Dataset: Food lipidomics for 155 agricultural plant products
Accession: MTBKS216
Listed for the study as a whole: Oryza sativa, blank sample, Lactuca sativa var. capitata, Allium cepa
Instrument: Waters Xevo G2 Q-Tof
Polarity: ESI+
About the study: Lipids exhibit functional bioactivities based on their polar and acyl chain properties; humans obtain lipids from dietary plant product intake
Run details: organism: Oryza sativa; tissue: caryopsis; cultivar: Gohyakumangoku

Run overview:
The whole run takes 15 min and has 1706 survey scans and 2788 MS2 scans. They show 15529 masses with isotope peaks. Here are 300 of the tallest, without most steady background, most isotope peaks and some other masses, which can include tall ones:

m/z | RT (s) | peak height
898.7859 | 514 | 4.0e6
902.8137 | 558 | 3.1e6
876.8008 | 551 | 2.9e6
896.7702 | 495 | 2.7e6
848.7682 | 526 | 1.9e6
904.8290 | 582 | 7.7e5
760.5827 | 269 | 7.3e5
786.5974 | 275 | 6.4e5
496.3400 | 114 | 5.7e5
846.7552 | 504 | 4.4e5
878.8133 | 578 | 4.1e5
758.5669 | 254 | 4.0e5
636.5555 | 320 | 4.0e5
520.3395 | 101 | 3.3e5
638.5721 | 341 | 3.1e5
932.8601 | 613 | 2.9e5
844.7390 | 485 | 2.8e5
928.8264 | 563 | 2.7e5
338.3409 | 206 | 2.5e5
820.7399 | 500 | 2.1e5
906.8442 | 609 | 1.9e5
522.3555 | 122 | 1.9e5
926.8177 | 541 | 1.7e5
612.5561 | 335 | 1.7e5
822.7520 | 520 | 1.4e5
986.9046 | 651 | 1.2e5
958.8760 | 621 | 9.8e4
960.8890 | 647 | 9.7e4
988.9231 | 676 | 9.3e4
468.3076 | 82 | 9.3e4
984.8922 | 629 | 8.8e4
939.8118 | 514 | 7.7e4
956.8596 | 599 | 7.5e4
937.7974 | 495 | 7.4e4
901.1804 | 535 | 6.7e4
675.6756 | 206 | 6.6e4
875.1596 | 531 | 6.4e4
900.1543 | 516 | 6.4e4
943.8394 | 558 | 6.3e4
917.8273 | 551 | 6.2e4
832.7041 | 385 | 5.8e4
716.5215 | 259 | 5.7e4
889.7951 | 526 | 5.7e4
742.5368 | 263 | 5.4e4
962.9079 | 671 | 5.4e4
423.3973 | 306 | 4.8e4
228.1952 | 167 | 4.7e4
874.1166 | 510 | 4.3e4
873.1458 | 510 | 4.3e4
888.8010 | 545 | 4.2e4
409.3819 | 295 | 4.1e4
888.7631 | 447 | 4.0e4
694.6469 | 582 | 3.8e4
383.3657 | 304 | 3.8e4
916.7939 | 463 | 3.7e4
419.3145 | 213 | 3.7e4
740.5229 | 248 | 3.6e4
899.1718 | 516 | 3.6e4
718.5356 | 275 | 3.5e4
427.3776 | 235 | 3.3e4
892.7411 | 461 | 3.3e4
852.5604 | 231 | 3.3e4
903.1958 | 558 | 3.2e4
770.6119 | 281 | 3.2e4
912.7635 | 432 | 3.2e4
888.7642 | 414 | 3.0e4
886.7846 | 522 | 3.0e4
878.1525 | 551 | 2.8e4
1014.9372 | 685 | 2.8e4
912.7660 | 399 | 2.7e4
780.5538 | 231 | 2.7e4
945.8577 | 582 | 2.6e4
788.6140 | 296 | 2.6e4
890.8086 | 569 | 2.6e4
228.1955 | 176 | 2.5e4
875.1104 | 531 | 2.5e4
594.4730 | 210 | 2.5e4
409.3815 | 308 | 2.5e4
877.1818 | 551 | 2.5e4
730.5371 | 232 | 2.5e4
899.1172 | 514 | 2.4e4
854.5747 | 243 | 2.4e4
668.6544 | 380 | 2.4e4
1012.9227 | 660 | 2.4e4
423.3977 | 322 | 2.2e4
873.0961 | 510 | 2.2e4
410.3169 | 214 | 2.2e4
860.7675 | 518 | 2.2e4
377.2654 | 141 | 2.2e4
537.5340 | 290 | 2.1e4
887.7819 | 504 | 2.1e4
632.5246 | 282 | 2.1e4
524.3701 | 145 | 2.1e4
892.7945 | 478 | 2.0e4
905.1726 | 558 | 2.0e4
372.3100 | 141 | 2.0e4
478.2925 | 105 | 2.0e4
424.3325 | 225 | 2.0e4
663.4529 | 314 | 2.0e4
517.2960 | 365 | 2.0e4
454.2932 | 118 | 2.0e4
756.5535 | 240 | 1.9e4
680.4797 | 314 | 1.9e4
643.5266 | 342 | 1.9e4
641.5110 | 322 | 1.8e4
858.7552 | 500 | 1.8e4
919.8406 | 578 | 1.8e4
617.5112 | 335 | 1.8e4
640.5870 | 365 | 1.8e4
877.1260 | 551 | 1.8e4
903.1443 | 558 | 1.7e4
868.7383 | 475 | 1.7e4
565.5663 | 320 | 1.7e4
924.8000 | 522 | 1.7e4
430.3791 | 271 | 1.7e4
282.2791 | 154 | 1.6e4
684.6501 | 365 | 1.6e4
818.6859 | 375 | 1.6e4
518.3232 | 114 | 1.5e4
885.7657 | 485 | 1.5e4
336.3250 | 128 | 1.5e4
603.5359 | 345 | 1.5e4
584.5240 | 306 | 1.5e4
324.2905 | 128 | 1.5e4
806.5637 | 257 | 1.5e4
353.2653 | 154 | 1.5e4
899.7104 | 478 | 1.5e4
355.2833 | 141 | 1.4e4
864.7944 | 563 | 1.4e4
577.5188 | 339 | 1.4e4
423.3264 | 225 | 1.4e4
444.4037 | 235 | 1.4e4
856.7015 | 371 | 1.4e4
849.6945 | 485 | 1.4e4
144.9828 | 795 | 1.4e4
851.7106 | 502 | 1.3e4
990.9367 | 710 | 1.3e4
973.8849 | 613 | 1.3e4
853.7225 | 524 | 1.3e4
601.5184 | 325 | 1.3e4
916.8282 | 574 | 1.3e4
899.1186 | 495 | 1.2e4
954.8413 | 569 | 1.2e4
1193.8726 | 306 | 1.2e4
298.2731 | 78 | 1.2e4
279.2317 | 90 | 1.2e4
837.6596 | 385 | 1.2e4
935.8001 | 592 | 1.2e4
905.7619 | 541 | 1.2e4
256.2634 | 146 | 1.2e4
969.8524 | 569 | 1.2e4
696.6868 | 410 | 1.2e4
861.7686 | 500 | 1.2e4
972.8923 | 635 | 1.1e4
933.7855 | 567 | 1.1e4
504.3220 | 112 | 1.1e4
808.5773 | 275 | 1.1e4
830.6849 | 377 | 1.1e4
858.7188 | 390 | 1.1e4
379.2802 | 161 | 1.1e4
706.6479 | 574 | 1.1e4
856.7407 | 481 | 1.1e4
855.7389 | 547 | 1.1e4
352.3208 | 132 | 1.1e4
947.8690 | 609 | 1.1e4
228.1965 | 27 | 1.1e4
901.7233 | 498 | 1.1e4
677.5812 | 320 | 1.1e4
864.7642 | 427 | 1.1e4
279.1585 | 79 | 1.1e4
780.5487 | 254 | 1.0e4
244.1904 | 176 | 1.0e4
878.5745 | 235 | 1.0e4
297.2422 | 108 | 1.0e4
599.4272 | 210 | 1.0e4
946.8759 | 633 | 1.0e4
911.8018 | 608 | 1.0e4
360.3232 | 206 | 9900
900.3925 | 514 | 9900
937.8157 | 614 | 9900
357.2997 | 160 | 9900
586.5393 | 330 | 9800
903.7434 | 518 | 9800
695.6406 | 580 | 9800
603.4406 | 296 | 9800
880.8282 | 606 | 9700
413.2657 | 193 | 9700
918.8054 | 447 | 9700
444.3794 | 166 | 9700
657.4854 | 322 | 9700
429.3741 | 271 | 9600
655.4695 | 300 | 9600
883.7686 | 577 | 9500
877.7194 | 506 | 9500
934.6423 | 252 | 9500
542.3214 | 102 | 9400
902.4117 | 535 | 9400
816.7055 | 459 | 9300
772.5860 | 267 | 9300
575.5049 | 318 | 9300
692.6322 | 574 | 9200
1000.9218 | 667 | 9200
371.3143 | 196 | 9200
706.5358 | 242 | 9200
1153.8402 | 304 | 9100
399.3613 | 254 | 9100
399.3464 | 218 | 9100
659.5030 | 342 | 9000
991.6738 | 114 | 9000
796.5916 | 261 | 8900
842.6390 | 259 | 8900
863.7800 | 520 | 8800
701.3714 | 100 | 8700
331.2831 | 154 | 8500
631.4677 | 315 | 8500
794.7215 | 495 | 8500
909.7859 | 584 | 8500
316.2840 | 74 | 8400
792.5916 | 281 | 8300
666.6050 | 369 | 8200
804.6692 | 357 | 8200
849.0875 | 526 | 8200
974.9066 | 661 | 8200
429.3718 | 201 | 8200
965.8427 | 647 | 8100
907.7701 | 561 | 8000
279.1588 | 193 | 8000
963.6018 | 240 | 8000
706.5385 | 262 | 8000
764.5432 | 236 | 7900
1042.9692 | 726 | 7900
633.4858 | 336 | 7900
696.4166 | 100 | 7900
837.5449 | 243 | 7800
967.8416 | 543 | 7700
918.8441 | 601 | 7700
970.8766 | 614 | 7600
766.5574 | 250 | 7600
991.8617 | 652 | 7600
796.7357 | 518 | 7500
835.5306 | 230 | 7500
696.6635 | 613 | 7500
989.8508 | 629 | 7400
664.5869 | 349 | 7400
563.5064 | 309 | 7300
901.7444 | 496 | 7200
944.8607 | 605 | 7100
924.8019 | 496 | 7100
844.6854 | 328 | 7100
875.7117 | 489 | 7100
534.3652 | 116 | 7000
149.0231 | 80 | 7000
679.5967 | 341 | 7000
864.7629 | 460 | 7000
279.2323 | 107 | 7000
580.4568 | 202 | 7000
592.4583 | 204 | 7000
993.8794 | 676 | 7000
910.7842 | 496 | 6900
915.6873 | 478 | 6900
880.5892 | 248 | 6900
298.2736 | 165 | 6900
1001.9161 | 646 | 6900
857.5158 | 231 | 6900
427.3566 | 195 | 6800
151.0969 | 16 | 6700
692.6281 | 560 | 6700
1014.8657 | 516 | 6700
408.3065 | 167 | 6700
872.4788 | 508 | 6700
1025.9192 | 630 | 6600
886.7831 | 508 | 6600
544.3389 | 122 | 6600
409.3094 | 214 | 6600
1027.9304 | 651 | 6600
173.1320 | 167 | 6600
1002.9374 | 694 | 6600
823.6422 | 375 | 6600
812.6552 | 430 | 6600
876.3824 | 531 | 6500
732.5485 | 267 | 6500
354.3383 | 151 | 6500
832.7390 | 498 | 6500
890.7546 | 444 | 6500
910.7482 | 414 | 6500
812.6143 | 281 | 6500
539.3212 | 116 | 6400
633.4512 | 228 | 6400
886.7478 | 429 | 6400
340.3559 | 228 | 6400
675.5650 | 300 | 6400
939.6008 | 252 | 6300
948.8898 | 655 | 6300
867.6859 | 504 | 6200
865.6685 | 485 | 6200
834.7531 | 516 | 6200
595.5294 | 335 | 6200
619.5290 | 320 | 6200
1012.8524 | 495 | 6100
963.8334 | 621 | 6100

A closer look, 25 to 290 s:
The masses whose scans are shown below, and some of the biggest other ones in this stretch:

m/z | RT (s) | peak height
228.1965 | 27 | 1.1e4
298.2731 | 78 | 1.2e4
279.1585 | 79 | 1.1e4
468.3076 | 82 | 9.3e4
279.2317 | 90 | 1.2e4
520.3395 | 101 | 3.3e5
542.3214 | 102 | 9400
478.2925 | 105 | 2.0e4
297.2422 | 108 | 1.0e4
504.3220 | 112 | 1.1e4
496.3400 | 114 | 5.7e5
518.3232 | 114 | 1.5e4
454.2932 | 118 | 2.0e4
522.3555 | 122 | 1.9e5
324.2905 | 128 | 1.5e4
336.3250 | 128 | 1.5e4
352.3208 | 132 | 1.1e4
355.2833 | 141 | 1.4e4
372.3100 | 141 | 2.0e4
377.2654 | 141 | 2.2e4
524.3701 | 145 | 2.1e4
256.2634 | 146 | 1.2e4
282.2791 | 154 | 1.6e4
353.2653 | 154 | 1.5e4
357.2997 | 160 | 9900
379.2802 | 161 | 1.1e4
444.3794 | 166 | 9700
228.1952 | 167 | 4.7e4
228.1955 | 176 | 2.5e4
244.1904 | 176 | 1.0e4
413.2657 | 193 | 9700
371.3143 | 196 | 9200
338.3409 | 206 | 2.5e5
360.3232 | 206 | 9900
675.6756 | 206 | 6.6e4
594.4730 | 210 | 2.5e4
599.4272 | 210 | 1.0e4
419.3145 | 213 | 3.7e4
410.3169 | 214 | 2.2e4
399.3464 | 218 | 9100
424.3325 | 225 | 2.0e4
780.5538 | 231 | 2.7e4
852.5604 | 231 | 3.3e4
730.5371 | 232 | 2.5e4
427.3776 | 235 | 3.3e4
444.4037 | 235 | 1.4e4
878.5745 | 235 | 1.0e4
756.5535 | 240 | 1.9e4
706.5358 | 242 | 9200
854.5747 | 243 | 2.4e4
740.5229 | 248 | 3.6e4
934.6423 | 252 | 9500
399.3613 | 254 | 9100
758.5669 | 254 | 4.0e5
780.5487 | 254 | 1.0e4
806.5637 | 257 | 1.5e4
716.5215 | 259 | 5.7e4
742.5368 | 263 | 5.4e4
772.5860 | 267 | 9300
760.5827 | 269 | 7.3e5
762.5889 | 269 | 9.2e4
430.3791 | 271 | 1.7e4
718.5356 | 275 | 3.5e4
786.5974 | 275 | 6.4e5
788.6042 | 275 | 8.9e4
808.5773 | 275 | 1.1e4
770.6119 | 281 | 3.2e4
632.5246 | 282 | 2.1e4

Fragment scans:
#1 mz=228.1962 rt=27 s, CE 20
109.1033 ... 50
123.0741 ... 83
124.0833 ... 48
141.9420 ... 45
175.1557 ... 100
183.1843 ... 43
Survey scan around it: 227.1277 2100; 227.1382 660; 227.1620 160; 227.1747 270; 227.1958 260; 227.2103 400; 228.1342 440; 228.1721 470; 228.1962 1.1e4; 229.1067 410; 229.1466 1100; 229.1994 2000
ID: Ion formula probably C13H26NO2+. Some main peaks are unassigned, so the spectrum may be mixed.

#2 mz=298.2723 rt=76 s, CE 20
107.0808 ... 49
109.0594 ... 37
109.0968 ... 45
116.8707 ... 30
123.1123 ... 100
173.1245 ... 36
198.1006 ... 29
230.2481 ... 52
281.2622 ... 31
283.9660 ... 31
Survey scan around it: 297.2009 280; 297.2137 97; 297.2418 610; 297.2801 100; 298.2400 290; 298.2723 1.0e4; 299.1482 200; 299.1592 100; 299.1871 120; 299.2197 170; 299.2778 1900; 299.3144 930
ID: The ion is C18H36NO2+. This scan alone may not settle the call. Some main peaks are unassigned, so the spectrum may be mixed.

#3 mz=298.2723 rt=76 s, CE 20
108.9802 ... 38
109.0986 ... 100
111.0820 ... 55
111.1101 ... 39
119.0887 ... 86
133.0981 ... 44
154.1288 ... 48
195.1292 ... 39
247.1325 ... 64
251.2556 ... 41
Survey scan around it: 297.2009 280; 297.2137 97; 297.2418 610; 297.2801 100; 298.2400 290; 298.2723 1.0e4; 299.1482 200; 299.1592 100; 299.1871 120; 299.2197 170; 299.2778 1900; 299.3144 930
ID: The ion is C18H36NO2+. This scan alone may not settle the call. Some main peaks are unassigned, so the spectrum may be mixed.

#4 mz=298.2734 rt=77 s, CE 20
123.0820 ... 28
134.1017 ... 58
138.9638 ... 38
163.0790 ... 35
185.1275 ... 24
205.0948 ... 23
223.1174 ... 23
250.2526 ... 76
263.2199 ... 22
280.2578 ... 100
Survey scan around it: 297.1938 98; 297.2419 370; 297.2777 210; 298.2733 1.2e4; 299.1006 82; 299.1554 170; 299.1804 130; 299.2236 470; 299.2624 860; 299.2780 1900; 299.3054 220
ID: Ion formula probably C18H36NO2+. Some main peaks are unassigned, so the spectrum may be mixed.

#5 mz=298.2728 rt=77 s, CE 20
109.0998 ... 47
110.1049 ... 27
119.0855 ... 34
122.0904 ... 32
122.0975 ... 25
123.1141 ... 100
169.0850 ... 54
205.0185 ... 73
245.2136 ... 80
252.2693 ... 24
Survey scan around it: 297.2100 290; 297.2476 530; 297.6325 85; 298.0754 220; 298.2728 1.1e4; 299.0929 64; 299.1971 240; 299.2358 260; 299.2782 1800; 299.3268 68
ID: The ion is C18H36NO2+. This scan alone may not settle the call. Some main peaks are unassigned, so the spectrum may be mixed.

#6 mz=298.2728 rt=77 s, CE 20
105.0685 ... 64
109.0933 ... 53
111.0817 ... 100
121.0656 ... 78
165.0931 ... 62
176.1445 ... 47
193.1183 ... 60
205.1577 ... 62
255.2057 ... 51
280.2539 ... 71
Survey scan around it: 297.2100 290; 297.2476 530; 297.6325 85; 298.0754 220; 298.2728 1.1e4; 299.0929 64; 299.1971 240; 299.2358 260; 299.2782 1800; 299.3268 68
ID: Ion formula probably C18H36NO2+. Some main peaks are unassigned, so the spectrum may be mixed.

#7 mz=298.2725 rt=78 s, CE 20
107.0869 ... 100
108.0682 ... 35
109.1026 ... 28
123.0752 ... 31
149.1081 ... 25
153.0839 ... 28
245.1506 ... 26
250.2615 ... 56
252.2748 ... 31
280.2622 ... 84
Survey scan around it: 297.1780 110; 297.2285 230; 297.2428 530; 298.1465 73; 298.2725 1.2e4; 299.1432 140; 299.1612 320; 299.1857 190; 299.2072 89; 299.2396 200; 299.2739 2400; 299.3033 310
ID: Ion formula probably C18H36NO2+. Some main peaks are unassigned, so the spectrum may be mixed.

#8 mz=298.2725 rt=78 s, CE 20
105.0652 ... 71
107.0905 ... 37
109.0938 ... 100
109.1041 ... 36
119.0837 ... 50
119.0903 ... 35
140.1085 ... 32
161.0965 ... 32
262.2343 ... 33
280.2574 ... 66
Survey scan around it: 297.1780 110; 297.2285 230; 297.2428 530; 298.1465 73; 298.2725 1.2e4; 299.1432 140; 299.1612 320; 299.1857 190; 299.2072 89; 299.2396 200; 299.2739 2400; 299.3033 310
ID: The ion is C18H36NO2+. This scan alone may not settle the call. Some main peaks are unassigned, so the spectrum may be mixed.

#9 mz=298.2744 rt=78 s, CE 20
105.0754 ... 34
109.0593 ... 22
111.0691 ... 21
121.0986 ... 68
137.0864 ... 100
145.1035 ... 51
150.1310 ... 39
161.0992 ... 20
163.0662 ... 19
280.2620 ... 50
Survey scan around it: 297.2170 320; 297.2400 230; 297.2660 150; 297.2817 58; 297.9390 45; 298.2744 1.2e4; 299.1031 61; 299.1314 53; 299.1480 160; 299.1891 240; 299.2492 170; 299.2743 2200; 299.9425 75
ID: Ion formula probably C18H36NO2+. Some main peaks are unassigned, so the spectrum may be mixed.

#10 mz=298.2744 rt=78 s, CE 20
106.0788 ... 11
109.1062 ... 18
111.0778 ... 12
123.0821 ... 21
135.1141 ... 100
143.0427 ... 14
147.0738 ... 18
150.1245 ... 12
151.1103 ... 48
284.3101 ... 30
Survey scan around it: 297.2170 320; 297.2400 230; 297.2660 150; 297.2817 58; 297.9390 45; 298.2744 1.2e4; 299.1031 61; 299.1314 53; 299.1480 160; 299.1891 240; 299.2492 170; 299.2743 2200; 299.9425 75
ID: Ion formula probably C18H36NO2+. Some main peaks are unassigned, so the spectrum may be mixed.

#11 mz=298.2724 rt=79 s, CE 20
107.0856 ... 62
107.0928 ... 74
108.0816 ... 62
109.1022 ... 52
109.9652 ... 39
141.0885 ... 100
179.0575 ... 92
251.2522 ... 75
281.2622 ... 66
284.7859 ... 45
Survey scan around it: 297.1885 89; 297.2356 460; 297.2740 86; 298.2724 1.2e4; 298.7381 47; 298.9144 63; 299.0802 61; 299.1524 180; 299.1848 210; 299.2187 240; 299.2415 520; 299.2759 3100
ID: The ion is C18H36NO2+. This scan alone may not settle the call. Some main peaks are unassigned, so the spectrum may be mixed.

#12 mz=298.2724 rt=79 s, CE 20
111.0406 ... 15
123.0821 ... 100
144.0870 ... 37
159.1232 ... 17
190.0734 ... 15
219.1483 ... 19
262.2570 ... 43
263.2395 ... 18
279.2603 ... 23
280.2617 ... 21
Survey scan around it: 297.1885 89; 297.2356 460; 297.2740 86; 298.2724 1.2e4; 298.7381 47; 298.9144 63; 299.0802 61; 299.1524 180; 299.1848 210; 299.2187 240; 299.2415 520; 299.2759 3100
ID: Ion formula probably C18H36NO2+. Some main peaks are unassigned, so the spectrum may be mixed.

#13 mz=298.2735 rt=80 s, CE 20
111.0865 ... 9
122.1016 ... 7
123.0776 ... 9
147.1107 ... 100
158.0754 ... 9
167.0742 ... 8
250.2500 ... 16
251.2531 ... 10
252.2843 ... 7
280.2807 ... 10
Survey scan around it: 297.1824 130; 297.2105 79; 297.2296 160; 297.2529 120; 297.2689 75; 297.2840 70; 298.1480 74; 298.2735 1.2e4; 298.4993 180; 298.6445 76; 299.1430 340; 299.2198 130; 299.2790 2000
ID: Ion formula probably C18H36NO2+. Some main peaks are unassigned, so the spectrum may be mixed.

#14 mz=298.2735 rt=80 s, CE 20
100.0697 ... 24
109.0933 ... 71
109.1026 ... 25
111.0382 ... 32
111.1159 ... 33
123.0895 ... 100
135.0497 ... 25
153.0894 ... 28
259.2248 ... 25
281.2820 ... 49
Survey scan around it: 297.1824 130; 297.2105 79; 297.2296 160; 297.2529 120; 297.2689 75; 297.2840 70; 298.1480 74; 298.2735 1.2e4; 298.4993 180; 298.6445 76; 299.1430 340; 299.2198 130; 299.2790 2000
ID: Ion formula probably C18H36NO2+. Some main peaks are unassigned, so the spectrum may be mixed.

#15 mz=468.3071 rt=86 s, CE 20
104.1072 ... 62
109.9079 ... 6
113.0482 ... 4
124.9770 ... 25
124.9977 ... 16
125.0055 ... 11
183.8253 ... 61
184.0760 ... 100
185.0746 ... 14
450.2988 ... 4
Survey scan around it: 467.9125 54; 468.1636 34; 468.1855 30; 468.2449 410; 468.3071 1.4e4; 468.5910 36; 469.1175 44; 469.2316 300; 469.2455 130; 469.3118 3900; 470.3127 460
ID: The ion is C22H47NO7P+. Confidence 0.97. Likely class: Glycerophospholipids. This scan alone may not settle the call.
Peak assignments: 450.2988 = C22H45NO6P+ | 184.0760 = C12H10NO+ | 104.1072 = C5H14NO+

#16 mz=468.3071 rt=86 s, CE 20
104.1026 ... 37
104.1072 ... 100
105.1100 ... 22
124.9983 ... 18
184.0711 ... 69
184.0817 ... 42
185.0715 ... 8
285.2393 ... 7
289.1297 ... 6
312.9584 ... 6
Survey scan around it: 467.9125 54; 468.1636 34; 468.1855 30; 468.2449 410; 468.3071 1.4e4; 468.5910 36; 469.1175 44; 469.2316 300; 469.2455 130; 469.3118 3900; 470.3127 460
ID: The ion is C22H47NO7P+. This scan alone may not settle the call.

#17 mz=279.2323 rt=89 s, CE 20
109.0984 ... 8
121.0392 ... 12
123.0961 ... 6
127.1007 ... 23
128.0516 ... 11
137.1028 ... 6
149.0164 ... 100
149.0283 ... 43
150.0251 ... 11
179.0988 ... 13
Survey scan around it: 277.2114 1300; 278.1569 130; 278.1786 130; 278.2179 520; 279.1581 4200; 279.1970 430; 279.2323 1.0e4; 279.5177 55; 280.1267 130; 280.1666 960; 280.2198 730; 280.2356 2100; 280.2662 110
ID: Ion formula probably C18H31O2+. This scan alone may not settle the call. Some main peaks are unassigned, so the spectrum may be mixed.

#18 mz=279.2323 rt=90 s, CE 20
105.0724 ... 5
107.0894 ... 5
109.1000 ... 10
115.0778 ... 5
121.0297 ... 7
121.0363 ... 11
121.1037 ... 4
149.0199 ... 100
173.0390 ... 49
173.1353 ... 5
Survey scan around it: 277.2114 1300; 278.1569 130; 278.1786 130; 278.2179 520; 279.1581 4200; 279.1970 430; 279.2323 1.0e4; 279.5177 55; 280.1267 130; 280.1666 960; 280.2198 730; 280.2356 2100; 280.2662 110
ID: Ion formula probably C18H31O2+. This scan alone may not settle the call. Some main peaks are unassigned, so the spectrum may be mixed.

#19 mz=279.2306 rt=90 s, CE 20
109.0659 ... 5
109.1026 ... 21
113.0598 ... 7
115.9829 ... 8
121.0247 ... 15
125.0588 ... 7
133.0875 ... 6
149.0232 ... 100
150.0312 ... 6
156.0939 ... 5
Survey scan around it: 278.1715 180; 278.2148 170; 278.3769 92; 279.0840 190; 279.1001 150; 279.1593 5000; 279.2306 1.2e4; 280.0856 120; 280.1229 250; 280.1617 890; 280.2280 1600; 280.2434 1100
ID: Ion formula probably C18H31O2+. This scan alone may not settle the call. Some main peaks are unassigned, so the spectrum may be mixed.

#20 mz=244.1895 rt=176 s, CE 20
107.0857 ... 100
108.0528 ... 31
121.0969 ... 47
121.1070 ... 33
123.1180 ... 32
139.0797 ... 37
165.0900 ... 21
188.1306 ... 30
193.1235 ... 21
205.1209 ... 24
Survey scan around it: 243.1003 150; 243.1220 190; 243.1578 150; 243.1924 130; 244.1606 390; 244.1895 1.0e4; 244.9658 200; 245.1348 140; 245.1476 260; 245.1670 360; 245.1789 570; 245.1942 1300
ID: Ion formula probably C13H26NO3+. This scan alone may not settle the call. Some main peaks are unassigned, so the spectrum may be mixed.

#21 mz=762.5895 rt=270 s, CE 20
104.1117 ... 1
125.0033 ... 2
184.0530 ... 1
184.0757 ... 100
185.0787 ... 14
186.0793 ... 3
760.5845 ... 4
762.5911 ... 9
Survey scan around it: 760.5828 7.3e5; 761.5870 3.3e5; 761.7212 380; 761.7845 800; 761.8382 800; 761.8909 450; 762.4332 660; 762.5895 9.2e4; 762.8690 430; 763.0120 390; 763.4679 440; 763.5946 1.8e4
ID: Probably PC 34:1, C42H82NO8P, as [M+H]+. The selected precursor is its M+2 isotope peak. Confidence 0.75.

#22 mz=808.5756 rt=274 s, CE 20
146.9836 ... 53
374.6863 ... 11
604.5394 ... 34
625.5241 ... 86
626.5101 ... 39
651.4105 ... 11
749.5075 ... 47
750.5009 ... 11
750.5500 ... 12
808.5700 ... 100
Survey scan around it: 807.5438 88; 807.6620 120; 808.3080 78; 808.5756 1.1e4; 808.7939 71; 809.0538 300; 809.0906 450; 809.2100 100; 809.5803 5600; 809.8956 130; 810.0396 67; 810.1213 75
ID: Formula: undetermined. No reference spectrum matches.

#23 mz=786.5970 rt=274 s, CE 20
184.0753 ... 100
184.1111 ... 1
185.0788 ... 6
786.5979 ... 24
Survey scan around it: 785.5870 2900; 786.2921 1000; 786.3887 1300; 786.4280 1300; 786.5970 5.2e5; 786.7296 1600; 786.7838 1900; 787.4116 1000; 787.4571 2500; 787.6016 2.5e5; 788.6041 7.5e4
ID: Ion formula probably C44H85NO8P+. Confidence 0.82. Likely class: Glycerophospholipids.
Peak assignments: 786.5979 = C44H85NO8P+ precursor | 184.0753 = C12H10NO+

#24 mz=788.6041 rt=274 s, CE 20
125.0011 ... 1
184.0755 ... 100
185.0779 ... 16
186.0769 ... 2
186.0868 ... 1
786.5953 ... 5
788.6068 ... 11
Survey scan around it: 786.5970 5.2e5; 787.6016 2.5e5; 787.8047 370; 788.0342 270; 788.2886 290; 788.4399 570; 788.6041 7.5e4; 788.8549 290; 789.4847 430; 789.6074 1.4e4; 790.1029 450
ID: The ion is C44H85NO8P+. Confidence 0.98. Likely class: Glycerophospholipids. The selected precursor is its M+2 isotope peak.

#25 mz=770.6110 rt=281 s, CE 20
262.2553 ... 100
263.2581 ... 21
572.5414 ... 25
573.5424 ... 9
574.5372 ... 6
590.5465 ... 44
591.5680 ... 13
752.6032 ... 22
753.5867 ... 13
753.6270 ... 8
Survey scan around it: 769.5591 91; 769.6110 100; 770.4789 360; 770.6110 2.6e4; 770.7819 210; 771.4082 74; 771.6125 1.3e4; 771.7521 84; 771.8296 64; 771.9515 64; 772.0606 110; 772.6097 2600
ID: The ion is C44H84NO9+.

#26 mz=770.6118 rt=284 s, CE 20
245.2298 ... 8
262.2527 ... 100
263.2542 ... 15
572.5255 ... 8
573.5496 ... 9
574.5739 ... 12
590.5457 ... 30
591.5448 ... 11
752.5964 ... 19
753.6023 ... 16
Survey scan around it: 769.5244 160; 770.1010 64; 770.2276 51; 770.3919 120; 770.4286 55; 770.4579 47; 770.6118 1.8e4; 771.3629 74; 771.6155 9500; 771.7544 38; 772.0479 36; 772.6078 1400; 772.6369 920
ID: Tentatively the lipid HexCer 38:2;O3 (C44H83NO9, [M+H]+). Confidence 0.51.
Peak assignments: 590.5457 = C38H72NO3+ | 572.5255 = C34H70NO5+ | 262.2527 = C18H32N+

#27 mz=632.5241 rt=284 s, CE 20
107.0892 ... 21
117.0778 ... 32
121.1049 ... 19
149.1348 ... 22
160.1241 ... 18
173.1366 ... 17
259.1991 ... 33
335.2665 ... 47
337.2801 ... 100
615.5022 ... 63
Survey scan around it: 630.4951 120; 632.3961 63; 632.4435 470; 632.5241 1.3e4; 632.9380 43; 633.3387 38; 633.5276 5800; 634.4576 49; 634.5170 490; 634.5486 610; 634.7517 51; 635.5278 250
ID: The ion is C39H70NO5+. Some main peaks are unassigned, so the spectrum may be mixed.

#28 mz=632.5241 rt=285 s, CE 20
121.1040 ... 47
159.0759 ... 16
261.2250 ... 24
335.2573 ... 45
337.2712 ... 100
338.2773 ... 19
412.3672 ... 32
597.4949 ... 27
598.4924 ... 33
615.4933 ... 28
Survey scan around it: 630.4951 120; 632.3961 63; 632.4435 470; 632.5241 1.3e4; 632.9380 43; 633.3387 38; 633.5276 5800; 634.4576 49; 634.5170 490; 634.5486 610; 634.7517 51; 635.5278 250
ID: Ion formula probably C39H70NO5+.
Peak assignments: 615.4933 = C39H67O5+ | 337.2712 = C21H37O3+ | 335.2573 = C21H35O3+

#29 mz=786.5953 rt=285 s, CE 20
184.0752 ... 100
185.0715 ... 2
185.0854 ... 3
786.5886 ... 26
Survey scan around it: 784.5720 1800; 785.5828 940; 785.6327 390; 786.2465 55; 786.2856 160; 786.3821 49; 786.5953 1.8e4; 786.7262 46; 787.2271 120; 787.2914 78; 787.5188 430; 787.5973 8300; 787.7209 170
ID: Ion formula probably C44H85NO8P+. Confidence 0.82.
Peak assignments: 184.0752 = C12H10NO+

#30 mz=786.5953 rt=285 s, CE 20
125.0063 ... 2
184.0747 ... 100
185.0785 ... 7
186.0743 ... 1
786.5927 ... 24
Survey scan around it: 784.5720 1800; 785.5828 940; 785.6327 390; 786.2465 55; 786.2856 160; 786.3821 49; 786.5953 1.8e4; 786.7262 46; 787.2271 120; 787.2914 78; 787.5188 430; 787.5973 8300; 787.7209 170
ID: Ion formula probably C44H85NO8P+. Confidence 0.81. Likely class: Glycerophospholipids.

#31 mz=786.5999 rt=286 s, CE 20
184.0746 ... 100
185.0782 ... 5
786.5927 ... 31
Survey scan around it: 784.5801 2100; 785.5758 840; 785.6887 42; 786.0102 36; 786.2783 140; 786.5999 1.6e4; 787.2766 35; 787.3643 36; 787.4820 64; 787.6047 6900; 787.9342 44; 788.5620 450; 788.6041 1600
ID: The ion is C44H85NO8P+. Confidence 0.93. Likely class: Glycerophospholipids. This scan alone may not settle the call.

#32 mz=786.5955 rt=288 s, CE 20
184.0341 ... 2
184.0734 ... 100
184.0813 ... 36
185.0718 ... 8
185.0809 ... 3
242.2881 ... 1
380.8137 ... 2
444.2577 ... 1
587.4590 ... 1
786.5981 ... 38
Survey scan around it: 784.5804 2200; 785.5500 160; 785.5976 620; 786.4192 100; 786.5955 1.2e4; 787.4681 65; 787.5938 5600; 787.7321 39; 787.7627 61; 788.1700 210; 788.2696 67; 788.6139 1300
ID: The ion is C44H85NO8P+. Confidence 0.98. Likely class: Glycerophospholipids. This scan alone may not settle the call.
Peak assignments: 786.5981 = C44H85NO8P+ precursor | 184.0734 = C5H15NO4P+

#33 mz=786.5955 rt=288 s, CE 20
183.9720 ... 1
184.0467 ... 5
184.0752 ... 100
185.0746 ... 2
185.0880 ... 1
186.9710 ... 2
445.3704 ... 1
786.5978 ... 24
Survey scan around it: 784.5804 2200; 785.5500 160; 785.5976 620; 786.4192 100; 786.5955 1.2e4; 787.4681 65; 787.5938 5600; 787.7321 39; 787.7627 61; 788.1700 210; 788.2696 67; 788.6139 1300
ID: Ion formula probably C44H85NO8P+. Confidence 0.71.
Peak assignments: 786.5978 = C44H85NO8P+ precursor | 184.0752 = C12H10NO+

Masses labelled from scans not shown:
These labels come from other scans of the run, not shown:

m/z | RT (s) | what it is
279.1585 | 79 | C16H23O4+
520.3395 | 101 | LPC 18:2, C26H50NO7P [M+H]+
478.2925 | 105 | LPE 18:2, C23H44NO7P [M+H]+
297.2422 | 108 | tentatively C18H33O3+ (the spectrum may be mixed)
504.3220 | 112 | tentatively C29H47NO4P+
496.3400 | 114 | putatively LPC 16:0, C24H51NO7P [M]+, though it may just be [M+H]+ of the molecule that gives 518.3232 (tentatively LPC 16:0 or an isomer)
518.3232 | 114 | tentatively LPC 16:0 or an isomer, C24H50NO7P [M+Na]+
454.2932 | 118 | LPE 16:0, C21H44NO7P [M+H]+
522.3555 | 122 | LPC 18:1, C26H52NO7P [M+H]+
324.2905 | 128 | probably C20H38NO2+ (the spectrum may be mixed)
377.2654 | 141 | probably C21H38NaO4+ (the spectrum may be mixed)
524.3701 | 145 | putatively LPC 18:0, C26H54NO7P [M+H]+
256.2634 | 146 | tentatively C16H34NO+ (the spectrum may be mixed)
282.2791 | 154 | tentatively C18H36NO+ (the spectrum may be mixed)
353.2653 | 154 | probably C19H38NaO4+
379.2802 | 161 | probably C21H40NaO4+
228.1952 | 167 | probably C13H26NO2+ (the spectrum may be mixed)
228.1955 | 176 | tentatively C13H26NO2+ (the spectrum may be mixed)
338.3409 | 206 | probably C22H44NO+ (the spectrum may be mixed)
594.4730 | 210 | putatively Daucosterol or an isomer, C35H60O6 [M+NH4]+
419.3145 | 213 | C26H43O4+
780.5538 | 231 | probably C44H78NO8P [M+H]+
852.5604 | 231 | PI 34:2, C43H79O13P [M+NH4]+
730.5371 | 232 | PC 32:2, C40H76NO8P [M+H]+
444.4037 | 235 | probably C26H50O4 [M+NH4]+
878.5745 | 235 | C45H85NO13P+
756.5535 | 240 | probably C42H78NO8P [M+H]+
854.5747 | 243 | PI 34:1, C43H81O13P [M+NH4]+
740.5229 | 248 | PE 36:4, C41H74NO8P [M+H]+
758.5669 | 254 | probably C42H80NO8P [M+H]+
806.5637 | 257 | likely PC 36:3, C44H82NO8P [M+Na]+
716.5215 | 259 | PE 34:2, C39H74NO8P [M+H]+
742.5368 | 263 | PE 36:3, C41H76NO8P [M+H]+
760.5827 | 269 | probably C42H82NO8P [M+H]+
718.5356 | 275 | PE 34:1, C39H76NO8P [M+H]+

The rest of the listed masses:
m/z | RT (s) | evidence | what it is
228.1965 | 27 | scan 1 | tentatively C13H26NO2+ (the spectrum may be mixed)
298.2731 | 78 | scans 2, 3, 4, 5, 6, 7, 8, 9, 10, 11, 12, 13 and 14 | probably C18H36NO2+ (the spectrum may be mixed)
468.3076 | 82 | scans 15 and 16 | probably C22H47NO7P+
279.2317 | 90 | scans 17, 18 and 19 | tentatively C18H31O2+ (the spectrum may be mixed)
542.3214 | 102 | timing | probably [M+Na]+ of the molecule that gives 520.3395 (LPC 18:2)
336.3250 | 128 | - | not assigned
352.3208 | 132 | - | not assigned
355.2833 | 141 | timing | probably [M+H]+ of the molecule that gives 377.2654 (C21H38O4)
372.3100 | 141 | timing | probably [M+NH4]+ of the molecule that gives 377.2654 (C21H38O4)
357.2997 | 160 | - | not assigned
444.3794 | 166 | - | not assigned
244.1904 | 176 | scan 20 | tentatively C13H26NO3+ (the spectrum may be mixed)
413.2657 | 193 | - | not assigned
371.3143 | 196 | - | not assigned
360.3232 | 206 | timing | probably [M+Na]+ of the molecule that gives 338.3409 (C22H43NO)
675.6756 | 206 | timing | probably [2M+H]+ of the molecule that gives 338.3409 (C22H43NO)
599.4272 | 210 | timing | probably [M+Na]+ of the molecule that gives 594.4730 (putatively Daucosterol or an isomer)
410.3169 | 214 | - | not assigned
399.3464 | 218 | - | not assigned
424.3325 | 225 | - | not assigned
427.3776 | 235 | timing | probably [M+H]+ of the molecule that gives 444.4037 (C26H50O4)
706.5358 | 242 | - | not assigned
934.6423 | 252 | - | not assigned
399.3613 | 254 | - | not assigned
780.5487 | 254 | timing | probably [M+Na]+ of the molecule that gives 758.5669 (C42H80NO8P)
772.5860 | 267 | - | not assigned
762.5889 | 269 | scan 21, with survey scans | probably an isotope peak of 760.5827
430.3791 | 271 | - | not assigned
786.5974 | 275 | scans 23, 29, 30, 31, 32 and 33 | tentatively C44H85NO8P+
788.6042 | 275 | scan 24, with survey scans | probably an isotope peak of 786.5974
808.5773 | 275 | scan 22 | not assigned
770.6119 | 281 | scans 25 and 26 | tentatively HexCer 38:2;O3, C44H83NO9 [M+H]+
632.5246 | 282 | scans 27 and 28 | probably C39H70NO5+ (the spectrum may be mixed)

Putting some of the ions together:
- At 101 s, 2 masses probably come from one molecule, LPC 18:2 (C26H50NO7P): 520.3395 [M+H]+ and 542.3214 [M+Na]+.
- At 141 s, 3 masses probably come from one molecule, C21H38O4: 377.2654 [M+Na]+, 355.2833 [M+H]+ and 372.3100 [M+NH4]+.
- At 206 s, 3 masses probably come from one molecule, C22H43NO: 338.3409 [M+H]+, 360.3232 [M+Na]+ and 675.6756 [2M+H]+.
- At 210 s, 2 masses probably come from one molecule, putatively Daucosterol or an isomer (C35H60O6): 594.4730 [M+NH4]+ and 599.4272 [M+Na]+.
- At 235 s, 2 masses probably come from one molecule, C26H50O4: 444.4037 [M+NH4]+ and 427.3776 [M+H]+.
- At 254 s, 2 masses probably come from one molecule, C42H80NO8P: 758.5669 [M+H]+ and 780.5487 [M+Na]+.